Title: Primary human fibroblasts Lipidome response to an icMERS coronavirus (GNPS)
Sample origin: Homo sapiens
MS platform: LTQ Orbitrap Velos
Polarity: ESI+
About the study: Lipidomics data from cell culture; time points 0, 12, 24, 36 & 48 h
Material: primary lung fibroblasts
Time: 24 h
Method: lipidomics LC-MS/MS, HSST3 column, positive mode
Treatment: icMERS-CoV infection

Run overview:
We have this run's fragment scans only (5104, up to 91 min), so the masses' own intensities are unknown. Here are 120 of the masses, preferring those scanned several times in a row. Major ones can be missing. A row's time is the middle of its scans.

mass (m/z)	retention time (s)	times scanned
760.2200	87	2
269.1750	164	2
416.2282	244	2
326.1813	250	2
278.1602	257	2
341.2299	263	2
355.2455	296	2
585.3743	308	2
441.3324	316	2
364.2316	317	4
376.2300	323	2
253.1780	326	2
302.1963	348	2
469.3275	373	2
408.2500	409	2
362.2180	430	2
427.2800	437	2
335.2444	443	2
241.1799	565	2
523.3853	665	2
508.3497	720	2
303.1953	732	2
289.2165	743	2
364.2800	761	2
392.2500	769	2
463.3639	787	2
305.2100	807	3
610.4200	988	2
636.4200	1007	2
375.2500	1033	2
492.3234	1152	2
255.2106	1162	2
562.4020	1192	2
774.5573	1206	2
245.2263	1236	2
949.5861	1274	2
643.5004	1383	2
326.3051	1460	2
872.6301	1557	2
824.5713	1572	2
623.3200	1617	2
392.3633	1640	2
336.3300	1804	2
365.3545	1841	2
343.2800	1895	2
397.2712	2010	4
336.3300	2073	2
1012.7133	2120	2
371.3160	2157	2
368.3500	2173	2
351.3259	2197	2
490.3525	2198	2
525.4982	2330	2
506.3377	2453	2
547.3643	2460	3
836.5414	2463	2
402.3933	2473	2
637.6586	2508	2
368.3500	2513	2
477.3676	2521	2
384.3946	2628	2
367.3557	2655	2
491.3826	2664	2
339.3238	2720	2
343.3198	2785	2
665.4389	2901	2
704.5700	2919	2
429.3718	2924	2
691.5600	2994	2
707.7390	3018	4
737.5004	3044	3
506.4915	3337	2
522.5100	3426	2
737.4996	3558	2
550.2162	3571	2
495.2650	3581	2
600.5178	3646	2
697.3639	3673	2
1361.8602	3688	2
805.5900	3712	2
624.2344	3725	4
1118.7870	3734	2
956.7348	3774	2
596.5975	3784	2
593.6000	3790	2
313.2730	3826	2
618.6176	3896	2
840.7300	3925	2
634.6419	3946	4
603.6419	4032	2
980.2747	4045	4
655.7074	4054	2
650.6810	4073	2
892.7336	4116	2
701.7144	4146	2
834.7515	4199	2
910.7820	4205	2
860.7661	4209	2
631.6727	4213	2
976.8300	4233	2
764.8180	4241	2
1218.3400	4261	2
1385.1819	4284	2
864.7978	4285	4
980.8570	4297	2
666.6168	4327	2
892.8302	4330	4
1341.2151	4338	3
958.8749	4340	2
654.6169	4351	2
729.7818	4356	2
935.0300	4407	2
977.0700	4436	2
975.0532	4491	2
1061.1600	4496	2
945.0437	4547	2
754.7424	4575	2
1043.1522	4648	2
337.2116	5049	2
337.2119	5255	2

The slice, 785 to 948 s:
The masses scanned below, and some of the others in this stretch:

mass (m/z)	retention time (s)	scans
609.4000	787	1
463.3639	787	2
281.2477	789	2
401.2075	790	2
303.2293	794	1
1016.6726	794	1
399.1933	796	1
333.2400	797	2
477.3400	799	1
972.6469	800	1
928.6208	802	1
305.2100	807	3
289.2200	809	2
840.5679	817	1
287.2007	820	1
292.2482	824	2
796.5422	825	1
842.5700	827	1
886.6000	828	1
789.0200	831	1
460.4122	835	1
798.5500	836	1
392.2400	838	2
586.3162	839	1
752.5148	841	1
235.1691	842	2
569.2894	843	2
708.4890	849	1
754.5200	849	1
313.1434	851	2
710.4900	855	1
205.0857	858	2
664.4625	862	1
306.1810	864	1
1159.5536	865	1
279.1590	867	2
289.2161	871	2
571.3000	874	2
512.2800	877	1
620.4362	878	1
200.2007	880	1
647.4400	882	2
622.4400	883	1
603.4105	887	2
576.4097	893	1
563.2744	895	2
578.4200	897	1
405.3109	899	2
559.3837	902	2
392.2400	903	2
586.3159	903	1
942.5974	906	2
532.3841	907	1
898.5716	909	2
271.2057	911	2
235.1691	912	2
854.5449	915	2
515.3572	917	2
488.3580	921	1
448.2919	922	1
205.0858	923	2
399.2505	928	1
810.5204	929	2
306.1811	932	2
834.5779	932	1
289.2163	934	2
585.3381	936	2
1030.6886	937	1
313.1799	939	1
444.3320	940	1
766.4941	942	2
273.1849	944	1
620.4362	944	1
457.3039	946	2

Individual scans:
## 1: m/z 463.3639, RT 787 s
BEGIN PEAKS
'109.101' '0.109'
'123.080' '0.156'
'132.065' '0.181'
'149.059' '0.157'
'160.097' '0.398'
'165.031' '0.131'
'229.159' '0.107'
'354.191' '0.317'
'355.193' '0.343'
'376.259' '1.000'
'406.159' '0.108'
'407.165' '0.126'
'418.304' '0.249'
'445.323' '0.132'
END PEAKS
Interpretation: Mass differences fit C2H7N to 418.304. Fragments with one fitting formula: 132.065 C5H10NO3+, 109.101 C8H13+.

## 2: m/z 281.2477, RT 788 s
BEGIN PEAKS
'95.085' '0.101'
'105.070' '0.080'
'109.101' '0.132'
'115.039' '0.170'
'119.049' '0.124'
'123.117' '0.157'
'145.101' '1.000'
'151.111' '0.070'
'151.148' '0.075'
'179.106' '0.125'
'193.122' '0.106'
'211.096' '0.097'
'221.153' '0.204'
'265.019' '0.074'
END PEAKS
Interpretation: Likely formula C18H32O2 ([M+H]+, ion C18H33O2+). (p = 0.73).
Peak formulas, by exact mass: m/z 151.148 C11H19+; m/z 151.111 C10H15O+; m/z 145.101 C11H13+; m/z 123.117 C9H15+; m/z 109.101 C8H13+; m/z 105.070 C8H9+; m/z 95.085 C7H11+

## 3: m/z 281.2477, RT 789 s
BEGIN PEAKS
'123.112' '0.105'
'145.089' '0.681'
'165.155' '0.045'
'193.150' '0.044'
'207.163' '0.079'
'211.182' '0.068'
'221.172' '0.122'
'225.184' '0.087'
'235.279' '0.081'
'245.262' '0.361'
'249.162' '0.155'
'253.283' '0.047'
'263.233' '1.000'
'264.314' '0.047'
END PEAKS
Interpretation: Tentative composition C18H33O2+. A better scan would help confirm this. Some main peaks are unassigned, so the spectrum may be mixed.

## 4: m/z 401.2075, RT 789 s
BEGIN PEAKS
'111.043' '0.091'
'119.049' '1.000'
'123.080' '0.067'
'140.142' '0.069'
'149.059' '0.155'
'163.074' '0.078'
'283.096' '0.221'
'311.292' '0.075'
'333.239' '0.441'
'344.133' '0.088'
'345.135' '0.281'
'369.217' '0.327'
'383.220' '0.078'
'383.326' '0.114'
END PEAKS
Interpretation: Fragments with one fitting formula: 140.142 C9H18N+.

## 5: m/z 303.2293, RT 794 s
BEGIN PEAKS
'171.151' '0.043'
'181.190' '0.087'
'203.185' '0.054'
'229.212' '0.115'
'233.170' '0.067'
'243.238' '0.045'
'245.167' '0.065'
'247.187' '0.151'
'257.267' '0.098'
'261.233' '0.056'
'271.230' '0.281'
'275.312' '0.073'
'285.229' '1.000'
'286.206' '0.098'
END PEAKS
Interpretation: Ion formula C18H32NaO2+; adduct and structure open. Another ion of the same compound would help confirm this. Some main peaks are unassigned, so the spectrum may be mixed.

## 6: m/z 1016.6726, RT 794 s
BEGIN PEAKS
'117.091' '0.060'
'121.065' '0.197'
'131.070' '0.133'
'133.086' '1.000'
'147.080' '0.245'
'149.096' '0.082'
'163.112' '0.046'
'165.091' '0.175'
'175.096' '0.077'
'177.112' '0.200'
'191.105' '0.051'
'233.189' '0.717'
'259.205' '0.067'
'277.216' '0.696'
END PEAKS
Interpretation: Likely formula C50H94O19 ([M+NH4]+, ion C50H98NO19+). (p = 0.73).
Peak formulas, by exact mass: m/z 277.216 C18H29O2+; m/z 259.205 C18H27O+; m/z 233.189 C16H25O+; m/z 191.105 C12H15O2+; m/z 177.112 C8H17O4+; m/z 175.096 C8H15O4+; m/z 165.091 C10H13O2+; m/z 163.112 C11H15O+; m/z 149.096 C10H13O+; m/z 147.080 C10H11O+; m/z 133.086 C6H13O3+; m/z 131.070 C6H11O3+; m/z 121.065 C8H9O+; m/z 117.091 C6H13O2+
Candidates for C50H94O19 [M+NH4]+, with the chance of each: CC(C)(C)CC(C)(C)c1ccc(OCCOCCOCCOCCOCCOCCOCCOCCOCCOCCOCCOCCOCCOCCOCCOCCOCCOCCO)cc1 (0.18); CCCCCCCCc1ccc(OCCOCCOCCOCCOCCOCCOCCOCCOCCOCCOCCOCCOCCOCCOCCOCCOCCOCCO)cc1 (0.18); none of these (0.64)

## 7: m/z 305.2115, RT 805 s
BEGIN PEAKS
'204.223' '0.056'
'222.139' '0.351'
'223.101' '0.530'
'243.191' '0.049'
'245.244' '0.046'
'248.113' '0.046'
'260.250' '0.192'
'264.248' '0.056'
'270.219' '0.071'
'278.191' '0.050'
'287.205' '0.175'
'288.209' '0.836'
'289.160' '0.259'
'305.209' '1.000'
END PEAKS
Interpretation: Likely formula C19H28O3 ([M+H]+, ion C19H29O3+). A better scan would help confirm this. (p = 0.82)

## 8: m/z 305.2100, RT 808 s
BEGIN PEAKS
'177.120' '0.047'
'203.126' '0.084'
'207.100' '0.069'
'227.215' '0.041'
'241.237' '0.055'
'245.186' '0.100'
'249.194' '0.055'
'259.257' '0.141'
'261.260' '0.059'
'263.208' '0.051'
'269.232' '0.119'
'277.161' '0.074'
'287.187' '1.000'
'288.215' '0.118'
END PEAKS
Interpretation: Ion formula C19H29O3+; adduct and structure open. A better scan would help confirm this. Some main peaks are unassigned, so the spectrum may be mixed.

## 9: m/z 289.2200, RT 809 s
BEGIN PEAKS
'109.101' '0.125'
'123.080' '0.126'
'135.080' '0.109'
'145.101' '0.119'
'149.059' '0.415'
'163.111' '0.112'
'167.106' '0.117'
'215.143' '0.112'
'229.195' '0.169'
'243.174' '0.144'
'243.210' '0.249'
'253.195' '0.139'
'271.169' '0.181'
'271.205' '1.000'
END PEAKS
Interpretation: Not annotated.

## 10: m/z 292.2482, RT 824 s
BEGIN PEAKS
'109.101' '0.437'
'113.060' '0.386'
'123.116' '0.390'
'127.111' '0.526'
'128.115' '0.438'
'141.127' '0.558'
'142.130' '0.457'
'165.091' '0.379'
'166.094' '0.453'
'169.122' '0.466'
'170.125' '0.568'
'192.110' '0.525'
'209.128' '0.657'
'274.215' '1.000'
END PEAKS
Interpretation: No confident match or formula.

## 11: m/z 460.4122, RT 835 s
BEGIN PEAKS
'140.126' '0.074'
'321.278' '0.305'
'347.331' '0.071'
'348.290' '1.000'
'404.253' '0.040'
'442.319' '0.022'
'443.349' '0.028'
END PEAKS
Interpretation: Ranked ion formulas (unconfirmed): C30H54NO2+, score 0.64. The first would be C30H53NO2 as [M+H]+. Assuming C30H54NO2+: fragment formulas: 348.290 C22H38NO2+, 347.331 C24H43O+, 321.278 C21H37O2+.

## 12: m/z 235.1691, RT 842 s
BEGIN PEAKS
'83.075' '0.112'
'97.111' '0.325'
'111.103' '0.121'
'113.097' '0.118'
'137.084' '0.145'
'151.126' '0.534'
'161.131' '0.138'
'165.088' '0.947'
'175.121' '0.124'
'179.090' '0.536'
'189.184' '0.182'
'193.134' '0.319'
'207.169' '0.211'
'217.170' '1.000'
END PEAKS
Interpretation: Ion formula C15H23O2+; adduct and structure open. A better scan would help confirm this. Some main peaks are unassigned, so the spectrum may be mixed.

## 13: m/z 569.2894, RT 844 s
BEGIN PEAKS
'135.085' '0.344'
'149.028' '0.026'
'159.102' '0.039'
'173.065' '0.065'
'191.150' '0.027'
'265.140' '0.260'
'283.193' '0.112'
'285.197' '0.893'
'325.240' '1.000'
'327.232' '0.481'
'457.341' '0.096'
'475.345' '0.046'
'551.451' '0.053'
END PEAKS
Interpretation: Tentative composition C36H41O6+. A better scan would help confirm this.

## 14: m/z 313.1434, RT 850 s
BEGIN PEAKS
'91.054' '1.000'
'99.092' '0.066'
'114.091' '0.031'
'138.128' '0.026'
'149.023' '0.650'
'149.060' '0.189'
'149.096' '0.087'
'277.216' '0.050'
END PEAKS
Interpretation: [M+H]+ of C19H20O4; a weak lead is Benzyl butyl phthalate, CCCCOC(=O)c1ccccc1C(=O)OCc1ccccc1 or something close to it. (p = 0.70). Class: Benzene and substituted derivatives.
Peak formulas, by exact mass: m/z 149.096 C10H13O+; m/z 149.060 C9H9O2+; m/z 149.023 C8H5O3+; m/z 91.054 C7H7+
Candidates for C19H20O4 [M+H]+, with the chance of each: Benzyl butyl phthalate, CCCCOC(=O)c1ccccc1C(=O)OCc1ccccc1 (0.36); none of these (0.64)

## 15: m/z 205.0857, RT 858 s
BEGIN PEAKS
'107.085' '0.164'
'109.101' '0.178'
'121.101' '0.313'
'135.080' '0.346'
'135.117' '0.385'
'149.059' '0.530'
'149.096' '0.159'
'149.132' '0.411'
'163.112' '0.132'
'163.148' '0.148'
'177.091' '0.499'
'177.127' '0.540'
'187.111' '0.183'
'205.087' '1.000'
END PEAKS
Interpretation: Tentative composition C12H13O3+. (p = 0.62).
Peak formulas, by exact mass: m/z 205.087 C12H13O3+ (precursor); m/z 177.091 C11H13O2+; m/z 149.096 C10H13O+; m/z 149.059 C9H9O2+; m/z 135.080 C9H11O+; m/z 121.101 C9H13+; m/z 107.085 C8H11+
Candidates for C12H14O4 [M+H-H2O]+, with the chance of each: 4-(4-ethoxyphenyl)-4-oxobutanoic acid, CCOc1ccc(C(=O)CCC(=O)O)cc1 (0.17); none of these (0.83)

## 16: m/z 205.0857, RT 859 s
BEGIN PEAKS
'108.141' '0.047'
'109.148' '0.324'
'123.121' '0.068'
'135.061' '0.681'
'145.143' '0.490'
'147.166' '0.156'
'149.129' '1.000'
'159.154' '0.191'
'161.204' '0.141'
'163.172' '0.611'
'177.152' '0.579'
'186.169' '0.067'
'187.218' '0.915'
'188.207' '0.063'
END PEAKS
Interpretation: Tentative composition C12H13O3+. A better scan would help confirm this. Some main peaks are unassigned, so the spectrum may be mixed.

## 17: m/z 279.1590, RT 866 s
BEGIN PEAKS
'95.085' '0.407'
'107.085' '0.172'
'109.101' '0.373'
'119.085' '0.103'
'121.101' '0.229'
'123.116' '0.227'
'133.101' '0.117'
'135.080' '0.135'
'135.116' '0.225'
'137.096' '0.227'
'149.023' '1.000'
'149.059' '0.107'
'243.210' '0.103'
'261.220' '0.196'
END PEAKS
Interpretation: Likely formula C16H22O4 ([M+H]+, ion C16H23O4+). (p = 0.94). Class: Benzene and substituted derivatives.
Peak formulas, by exact mass: m/z 149.059 C9H9O2+; m/z 149.023 C8H5O3+; m/z 137.096 C9H13O+; m/z 135.116 C10H15+; m/z 135.080 C9H11O+; m/z 133.101 C10H13+; m/z 123.116 C9H15+; m/z 121.101 C9H13+; m/z 119.085 C9H11+; m/z 109.101 C8H13+; m/z 107.085 C8H11+; m/z 95.085 C7H11+
Candidates for C16H22O4 [M+H]+, with the chance of each: Dibutyl phthalate, CCCCOC(=O)c1ccccc1C(=O)OCCCC (0.20); Diisobutyl phthalate, CC(C)COC(=O)c1ccccc1C(=O)OCC(C)C (0.11); MEHP, CCCCC(CC)COC(=O)c1ccccc1C(=O)O (0.06); Octyl hydrogen phthalate, CCCCCCCCOC(=O)c1ccccc1C(=O)O (0.04); none of these (0.59)

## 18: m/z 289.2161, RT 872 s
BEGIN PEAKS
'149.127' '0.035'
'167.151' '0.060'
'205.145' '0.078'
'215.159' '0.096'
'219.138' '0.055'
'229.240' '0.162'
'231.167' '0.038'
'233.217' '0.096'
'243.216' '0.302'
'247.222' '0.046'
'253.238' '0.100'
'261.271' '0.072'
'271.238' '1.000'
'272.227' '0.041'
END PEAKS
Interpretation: Ion formula C19H29O2+; adduct and structure open. A better scan would help confirm this. Some main peaks are unassigned, so the spectrum may be mixed.

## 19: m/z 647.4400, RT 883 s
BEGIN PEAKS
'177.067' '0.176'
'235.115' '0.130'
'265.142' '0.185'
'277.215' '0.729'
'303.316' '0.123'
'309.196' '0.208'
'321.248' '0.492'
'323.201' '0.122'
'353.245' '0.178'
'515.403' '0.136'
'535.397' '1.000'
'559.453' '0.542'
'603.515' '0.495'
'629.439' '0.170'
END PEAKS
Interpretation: Likely formula C34H62O11 ([M+H]+, ion C34H63O11+). A better scan would help confirm this. (p = 0.89).
Peak formulas, by exact mass: m/z 559.453 C32H63O7+; m/z 535.397 C32H55O6+; m/z 353.245 C24H33O2+; m/z 323.201 C22H27O2+; m/z 277.215 C18H29O2+; m/z 265.142 C15H21O4+
Candidates for C34H62O11 [M+H]+, with the chance of each: Oxtoxynol-10, CC(C)(C)CC(C)(C)c1ccc(OCCOCCOCCOCCOCCOCCOCCOCCOCCOCCO)cc1 (0.37); CCCCCCCCc1ccc(OCCOCCOCCOCCOCCOCCOCCOCCOCCOCCO)cc1 (0.08); CC(C)(C)CC(C)(C)c1ccccc1OCCOCCOCCOCCOCCOCCOCCOCCOCCOCCO (0.03); none of these (0.52)

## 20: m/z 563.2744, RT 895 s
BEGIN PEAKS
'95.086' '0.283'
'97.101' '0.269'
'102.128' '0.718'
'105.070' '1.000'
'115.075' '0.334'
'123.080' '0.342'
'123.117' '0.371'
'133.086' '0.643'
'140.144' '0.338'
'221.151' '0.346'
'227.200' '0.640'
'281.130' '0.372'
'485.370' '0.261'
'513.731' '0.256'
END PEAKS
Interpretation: Fragments with one fitting formula: 140.144 C9H18N+, 123.117 C9H15+, 105.070 C8H9+, 102.128 C6H16N+, 97.101 C7H13+, 95.086 C7H11+.

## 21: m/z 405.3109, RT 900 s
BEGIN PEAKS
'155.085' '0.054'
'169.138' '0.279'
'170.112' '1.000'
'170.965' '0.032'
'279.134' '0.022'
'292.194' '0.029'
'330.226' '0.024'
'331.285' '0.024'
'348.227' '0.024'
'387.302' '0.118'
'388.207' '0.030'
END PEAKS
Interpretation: Mass differences fit H2O to 387.302. Fragments with one fitting formula: 155.085 C12H11+.

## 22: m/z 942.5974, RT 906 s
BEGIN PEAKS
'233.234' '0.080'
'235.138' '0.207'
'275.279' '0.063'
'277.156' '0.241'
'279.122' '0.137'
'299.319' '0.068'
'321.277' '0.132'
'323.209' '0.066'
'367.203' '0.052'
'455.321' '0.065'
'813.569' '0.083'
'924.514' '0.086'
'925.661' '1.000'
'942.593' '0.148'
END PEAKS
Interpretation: Ion formula C46H88NO18+; adduct and structure open. A better scan would help confirm this.

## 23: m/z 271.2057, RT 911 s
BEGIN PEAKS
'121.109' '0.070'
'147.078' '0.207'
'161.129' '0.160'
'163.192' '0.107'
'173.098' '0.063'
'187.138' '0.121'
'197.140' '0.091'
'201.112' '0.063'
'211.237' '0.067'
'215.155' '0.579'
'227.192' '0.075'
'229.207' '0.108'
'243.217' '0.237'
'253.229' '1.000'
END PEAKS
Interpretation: Ion formula C19H27O+; adduct and structure open. A better scan would help confirm this. Some main peaks are unassigned, so the spectrum may be mixed.

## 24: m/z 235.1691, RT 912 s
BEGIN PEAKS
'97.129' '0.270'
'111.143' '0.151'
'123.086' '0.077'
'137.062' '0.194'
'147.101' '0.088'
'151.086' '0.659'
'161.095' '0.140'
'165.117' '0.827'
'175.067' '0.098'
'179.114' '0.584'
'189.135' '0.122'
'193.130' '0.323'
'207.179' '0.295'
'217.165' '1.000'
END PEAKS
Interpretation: Ion formula C15H23O2+; adduct and structure open. A better scan would help confirm this. Some main peaks are unassigned, so the spectrum may be mixed.

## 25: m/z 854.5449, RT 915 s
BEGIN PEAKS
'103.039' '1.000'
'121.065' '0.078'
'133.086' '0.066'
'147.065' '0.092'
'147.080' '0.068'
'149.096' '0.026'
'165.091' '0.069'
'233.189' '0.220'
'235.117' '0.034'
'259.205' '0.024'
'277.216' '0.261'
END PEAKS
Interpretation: [M+NH4]+ of C42H76O16; a weak lead is CCCCCCCCc1ccc(OCCOCCOCCOCCOCCOCCOCCOCCOCCOCCOCCOCCOCCOCC(=O)O)cc1 or something close to it. (p = 0.51).
Peak formulas, by exact mass: m/z 277.216 C18H29O2+; m/z 233.189 C16H25O+; m/z 165.091 C10H13O2+; m/z 147.080 C10H11O+; m/z 147.065 C6H11O4+; m/z 133.086 C6H13O3+; m/z 121.065 C8H9O+; m/z 103.039 C4H7O3+

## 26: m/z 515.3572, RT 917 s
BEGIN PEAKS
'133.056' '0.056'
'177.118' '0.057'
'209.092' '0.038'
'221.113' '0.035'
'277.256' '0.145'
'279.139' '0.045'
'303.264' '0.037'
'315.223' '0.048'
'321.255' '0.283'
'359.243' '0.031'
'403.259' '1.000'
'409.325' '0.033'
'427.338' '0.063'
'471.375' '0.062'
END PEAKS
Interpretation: Ion formula C28H51O8+; adduct and structure open. A better scan would help confirm this. Some main peaks are unassigned, so the spectrum may be mixed.

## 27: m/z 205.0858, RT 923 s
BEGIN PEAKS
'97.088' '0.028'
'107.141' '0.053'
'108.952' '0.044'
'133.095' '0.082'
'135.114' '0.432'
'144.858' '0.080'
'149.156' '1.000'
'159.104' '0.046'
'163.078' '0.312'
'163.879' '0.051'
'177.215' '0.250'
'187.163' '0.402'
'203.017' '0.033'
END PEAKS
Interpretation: Ion formula C12H13O3+; adduct and structure open. A better scan would help confirm this. Some main peaks are unassigned, so the spectrum may be mixed.

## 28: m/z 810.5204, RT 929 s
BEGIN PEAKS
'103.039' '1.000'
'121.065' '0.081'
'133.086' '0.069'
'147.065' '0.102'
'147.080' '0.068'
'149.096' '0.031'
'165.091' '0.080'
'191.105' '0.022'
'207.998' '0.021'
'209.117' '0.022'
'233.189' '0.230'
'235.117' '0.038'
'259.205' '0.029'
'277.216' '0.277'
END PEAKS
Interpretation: Likely formula C40H72O15 ([M+NH4]+, ion C40H76NO15+). (p = 0.98). Class: Benzene and substituted derivatives.
Peak formulas, by exact mass: m/z 277.216 C18H29O2+; m/z 233.189 C16H25O+; m/z 165.091 C10H13O2+; m/z 147.080 C10H11O+; m/z 147.065 C6H11O4+; m/z 133.086 C6H13O3+; m/z 121.065 C8H9O+; m/z 103.039 C4H7O3+
Candidates for C40H72O15 [M+NH4]+, with the chance of each: CCCCCCCCc1ccc(OCCOCCOCCOCCOCCOCCOCCOCCOCCOCCOCCOCCOCC(=O)O)cc1 (0.25); CC(C)(C)CC(C)(C)c1ccc(OCCOCCOCCOCCOCCOCCOCCOCCOCCOCCOCCOCCOCC(=O)O)cc1 (in silico) (0.13); none of these (0.62)

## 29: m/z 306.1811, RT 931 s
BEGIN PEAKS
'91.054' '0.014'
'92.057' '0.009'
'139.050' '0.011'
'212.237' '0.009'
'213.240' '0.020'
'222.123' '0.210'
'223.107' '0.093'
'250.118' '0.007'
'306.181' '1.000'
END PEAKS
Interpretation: Likely formula C16H23N3O3 ([M+H]+, ion C16H24N3O3+). (p = 0.74).
Peak formulas, by exact mass: m/z 306.181 C16H24N3O3+ (precursor); m/z 223.107 C11H15N2O3+; m/z 222.123 C11H16N3O2+; m/z 139.050 C6H7N2O2+; m/z 91.054 C7H7+

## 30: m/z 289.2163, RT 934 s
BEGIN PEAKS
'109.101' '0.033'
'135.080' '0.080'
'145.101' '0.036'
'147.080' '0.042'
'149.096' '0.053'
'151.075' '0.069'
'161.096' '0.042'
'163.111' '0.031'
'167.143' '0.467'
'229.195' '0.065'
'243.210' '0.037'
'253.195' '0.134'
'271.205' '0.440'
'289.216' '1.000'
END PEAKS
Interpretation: Ion formula C19H29O2+; adduct and structure open. (p = 1.00).
Peak formulas, by exact mass: m/z 289.216 C19H29O2+ (precursor); m/z 271.205 C19H27O+; m/z 253.195 C19H25+; m/z 243.210 C18H27+; m/z 229.195 C17H25+; m/z 167.143 C11H19O+; m/z 163.111 C11H15O+; m/z 161.096 C11H13O+; m/z 151.075 C9H11O2+; m/z 149.096 C10H13O+; m/z 147.080 C10H11O+; m/z 145.101 C11H13+; m/z 135.080 C9H11O+; m/z 109.101 C8H13+

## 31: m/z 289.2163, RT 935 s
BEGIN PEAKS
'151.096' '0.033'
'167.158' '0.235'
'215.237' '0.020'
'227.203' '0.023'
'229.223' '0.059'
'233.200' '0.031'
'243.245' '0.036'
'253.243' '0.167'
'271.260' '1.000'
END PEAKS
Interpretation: Ion formula C19H29O2+; adduct and structure open. A better scan would help confirm this. Some main peaks are unassigned, so the spectrum may be mixed.

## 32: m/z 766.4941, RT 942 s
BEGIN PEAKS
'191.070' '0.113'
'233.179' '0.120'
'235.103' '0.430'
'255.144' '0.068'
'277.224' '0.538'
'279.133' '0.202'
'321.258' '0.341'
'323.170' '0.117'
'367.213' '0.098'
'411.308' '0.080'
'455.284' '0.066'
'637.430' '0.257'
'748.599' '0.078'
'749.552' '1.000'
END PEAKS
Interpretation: Ion formula C38H72NO14+; adduct and structure open. A better scan would help confirm this. (p = 0.98).
Peak formulas, by exact mass: m/z 637.430 C36H61O9+; m/z 455.284 C21H43O10+; m/z 411.308 C24H43O5+; m/z 367.213 C20H31O6+; m/z 323.170 C14H27O8+; m/z 321.258 C24H33+; m/z 255.144 C10H23O7+; m/z 191.070 C11H11O3+

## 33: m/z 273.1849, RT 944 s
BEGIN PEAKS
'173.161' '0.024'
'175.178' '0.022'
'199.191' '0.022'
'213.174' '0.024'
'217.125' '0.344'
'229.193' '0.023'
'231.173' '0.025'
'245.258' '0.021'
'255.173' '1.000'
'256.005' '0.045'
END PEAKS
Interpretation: Likely formula C18H24O2 ([M+H]+, ion C18H25O2+). (p = 0.82).
Peak formulas, by exact mass: m/z 255.173 C18H23O+

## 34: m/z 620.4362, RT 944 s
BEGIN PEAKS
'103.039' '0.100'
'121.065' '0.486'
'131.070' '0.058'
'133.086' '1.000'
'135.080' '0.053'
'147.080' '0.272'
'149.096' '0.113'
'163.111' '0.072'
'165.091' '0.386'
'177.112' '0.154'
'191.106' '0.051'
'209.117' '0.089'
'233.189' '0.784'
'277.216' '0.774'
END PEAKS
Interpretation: [M+NH4]+ of C32H58O10; a weak lead is CCCCCCCCc1ccc(OCCOCCOCCOCCOCCOCCOCCOCCOCCO)cc1 or something close to it. (p = 0.52). Class: Benzene and substituted derivatives.
Peak formulas, by exact mass: m/z 277.216 C18H29O2+; m/z 233.189 C16H25O+; m/z 209.117 C12H17O3+; m/z 191.106 C12H15O2+; m/z 177.112 C8H17O4+; m/z 165.091 C10H13O2+; m/z 163.111 C11H15O+; m/z 149.096 C10H13O+; m/z 147.080 C10H11O+; m/z 135.080 C9H11O+; m/z 133.086 C6H13O3+; m/z 131.070 C6H11O3+; m/z 121.065 C8H9O+; m/z 103.039 C4H7O3+

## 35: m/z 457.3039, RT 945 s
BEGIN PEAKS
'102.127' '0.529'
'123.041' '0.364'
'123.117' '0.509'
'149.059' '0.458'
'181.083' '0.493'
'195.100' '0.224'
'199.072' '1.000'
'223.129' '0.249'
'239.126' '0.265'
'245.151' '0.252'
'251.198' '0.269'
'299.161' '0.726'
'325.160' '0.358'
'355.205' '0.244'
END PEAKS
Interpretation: Fragments with one fitting formula: 123.117 C9H15+, 102.127 C6H16N+.

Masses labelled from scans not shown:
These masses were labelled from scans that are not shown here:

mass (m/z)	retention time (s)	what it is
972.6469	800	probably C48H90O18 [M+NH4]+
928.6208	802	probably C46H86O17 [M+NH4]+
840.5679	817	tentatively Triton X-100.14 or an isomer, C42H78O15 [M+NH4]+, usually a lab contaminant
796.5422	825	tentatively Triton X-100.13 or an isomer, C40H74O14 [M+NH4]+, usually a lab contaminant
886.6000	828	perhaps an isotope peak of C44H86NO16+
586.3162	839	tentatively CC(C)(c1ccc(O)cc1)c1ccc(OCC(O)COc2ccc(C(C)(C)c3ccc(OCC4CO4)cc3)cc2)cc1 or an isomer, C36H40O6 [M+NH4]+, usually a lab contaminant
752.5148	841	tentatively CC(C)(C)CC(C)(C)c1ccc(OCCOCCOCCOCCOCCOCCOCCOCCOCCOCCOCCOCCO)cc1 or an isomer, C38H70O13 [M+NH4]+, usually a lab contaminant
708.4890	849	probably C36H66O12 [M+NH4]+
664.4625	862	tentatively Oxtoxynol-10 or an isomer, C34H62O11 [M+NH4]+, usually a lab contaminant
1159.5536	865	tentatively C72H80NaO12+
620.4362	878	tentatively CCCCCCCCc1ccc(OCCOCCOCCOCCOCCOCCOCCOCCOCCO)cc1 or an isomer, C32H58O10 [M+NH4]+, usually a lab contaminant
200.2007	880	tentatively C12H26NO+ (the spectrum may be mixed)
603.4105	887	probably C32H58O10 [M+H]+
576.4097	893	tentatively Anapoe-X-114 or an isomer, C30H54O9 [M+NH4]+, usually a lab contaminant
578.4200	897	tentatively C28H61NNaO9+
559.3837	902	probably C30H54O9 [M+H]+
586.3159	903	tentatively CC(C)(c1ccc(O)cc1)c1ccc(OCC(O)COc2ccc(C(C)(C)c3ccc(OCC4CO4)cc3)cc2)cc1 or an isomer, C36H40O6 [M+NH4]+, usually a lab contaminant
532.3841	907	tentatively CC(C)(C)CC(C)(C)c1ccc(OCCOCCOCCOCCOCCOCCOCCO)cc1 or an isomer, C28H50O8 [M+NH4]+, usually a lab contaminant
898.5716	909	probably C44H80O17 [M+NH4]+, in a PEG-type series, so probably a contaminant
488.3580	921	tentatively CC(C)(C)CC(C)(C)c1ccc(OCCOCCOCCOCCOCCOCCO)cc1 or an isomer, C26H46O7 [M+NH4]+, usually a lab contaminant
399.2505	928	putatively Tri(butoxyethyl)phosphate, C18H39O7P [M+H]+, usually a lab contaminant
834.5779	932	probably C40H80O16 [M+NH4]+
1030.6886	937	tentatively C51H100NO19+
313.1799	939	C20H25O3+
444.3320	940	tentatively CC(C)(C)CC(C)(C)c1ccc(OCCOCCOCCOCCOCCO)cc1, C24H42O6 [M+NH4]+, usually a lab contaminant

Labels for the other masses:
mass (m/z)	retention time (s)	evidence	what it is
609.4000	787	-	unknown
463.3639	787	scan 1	unknown
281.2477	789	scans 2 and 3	probably C18H32O2 [M+H]+
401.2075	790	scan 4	unknown
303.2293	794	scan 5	probably C18H32NaO2+ (the spectrum may be mixed)
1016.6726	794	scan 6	probably C50H94O19 [M+NH4]+
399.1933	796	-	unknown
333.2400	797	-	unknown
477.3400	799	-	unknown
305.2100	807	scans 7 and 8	probably C19H28O3 [M+H]+
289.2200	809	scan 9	unknown
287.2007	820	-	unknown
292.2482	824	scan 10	unknown
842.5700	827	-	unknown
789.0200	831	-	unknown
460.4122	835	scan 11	unknown
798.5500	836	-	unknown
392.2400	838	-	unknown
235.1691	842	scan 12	probably C15H23O2+ (the spectrum may be mixed)
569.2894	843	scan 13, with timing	probably [M+H]+ of the molecule that gives 586.3162 (C36H40O6), usually a lab contaminant
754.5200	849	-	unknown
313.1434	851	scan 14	tentatively Benzyl butyl phthalate or an isomer, C19H20O4 [M+H]+, usually a lab contaminant
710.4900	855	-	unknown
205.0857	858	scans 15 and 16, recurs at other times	tentatively C12H13O3+ (perhaps background, or a peak's tail)
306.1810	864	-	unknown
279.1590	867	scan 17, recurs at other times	probably C16H22O4 [M+H]+ (perhaps background, or a peak's tail)
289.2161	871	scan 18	probably C19H29O2+ (the spectrum may be mixed)
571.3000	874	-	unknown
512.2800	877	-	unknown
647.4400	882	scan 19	probably C34H62O11 [M+H]+
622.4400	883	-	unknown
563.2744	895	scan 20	unknown
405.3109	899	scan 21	unknown
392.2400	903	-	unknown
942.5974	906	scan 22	probably C46H88NO18+, in a PEG-type series, so probably a contaminant
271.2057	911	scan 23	probably C19H27O+ (the spectrum may be mixed)
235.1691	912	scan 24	probably C15H23O2+ (the spectrum may be mixed)
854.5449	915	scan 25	tentatively CCCCCCCCc1ccc(OCCOCCOCCOCCOCCOCCOCCOCCOCCOCCOCCOCCOCCOCC(=O)O)cc1 or an isomer, C42H76O16 [M+NH4]+, usually a lab contaminant
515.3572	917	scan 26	probably C28H51O8+ (the spectrum may be mixed)
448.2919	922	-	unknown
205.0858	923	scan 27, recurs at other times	probably C12H13O3+ (the spectrum may be mixed) (perhaps background, or a peak's tail)
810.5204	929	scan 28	probably C40H72O15 [M+NH4]+, in a PEG-type series, so probably a contaminant
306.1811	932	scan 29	probably C16H23N3O3 [M+H]+
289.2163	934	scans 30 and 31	C19H29O2+
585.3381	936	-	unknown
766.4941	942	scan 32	probably C38H72NO14+, in a PEG-type series, so probably a contaminant
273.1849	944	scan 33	probably C18H24O2 [M+H]+
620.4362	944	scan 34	tentatively CCCCCCCCc1ccc(OCCOCCOCCOCCOCCOCCOCCOCCOCCO)cc1 or an isomer, C32H58O10 [M+NH4]+, usually a lab contaminant
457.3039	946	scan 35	unknown

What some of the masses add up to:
- At 839 s, 2 masses probably come from one molecule, tentatively CC(C)(c1ccc(O)cc1)c1ccc(OCC(O)COc2ccc(C(C)(C)c3ccc(OCC4CO4)cc3)cc2)cc1 or an isomer (C36H40O6), usually a lab contaminant: 586.3162 [M+NH4]+ and 569.2894 [M+H]+.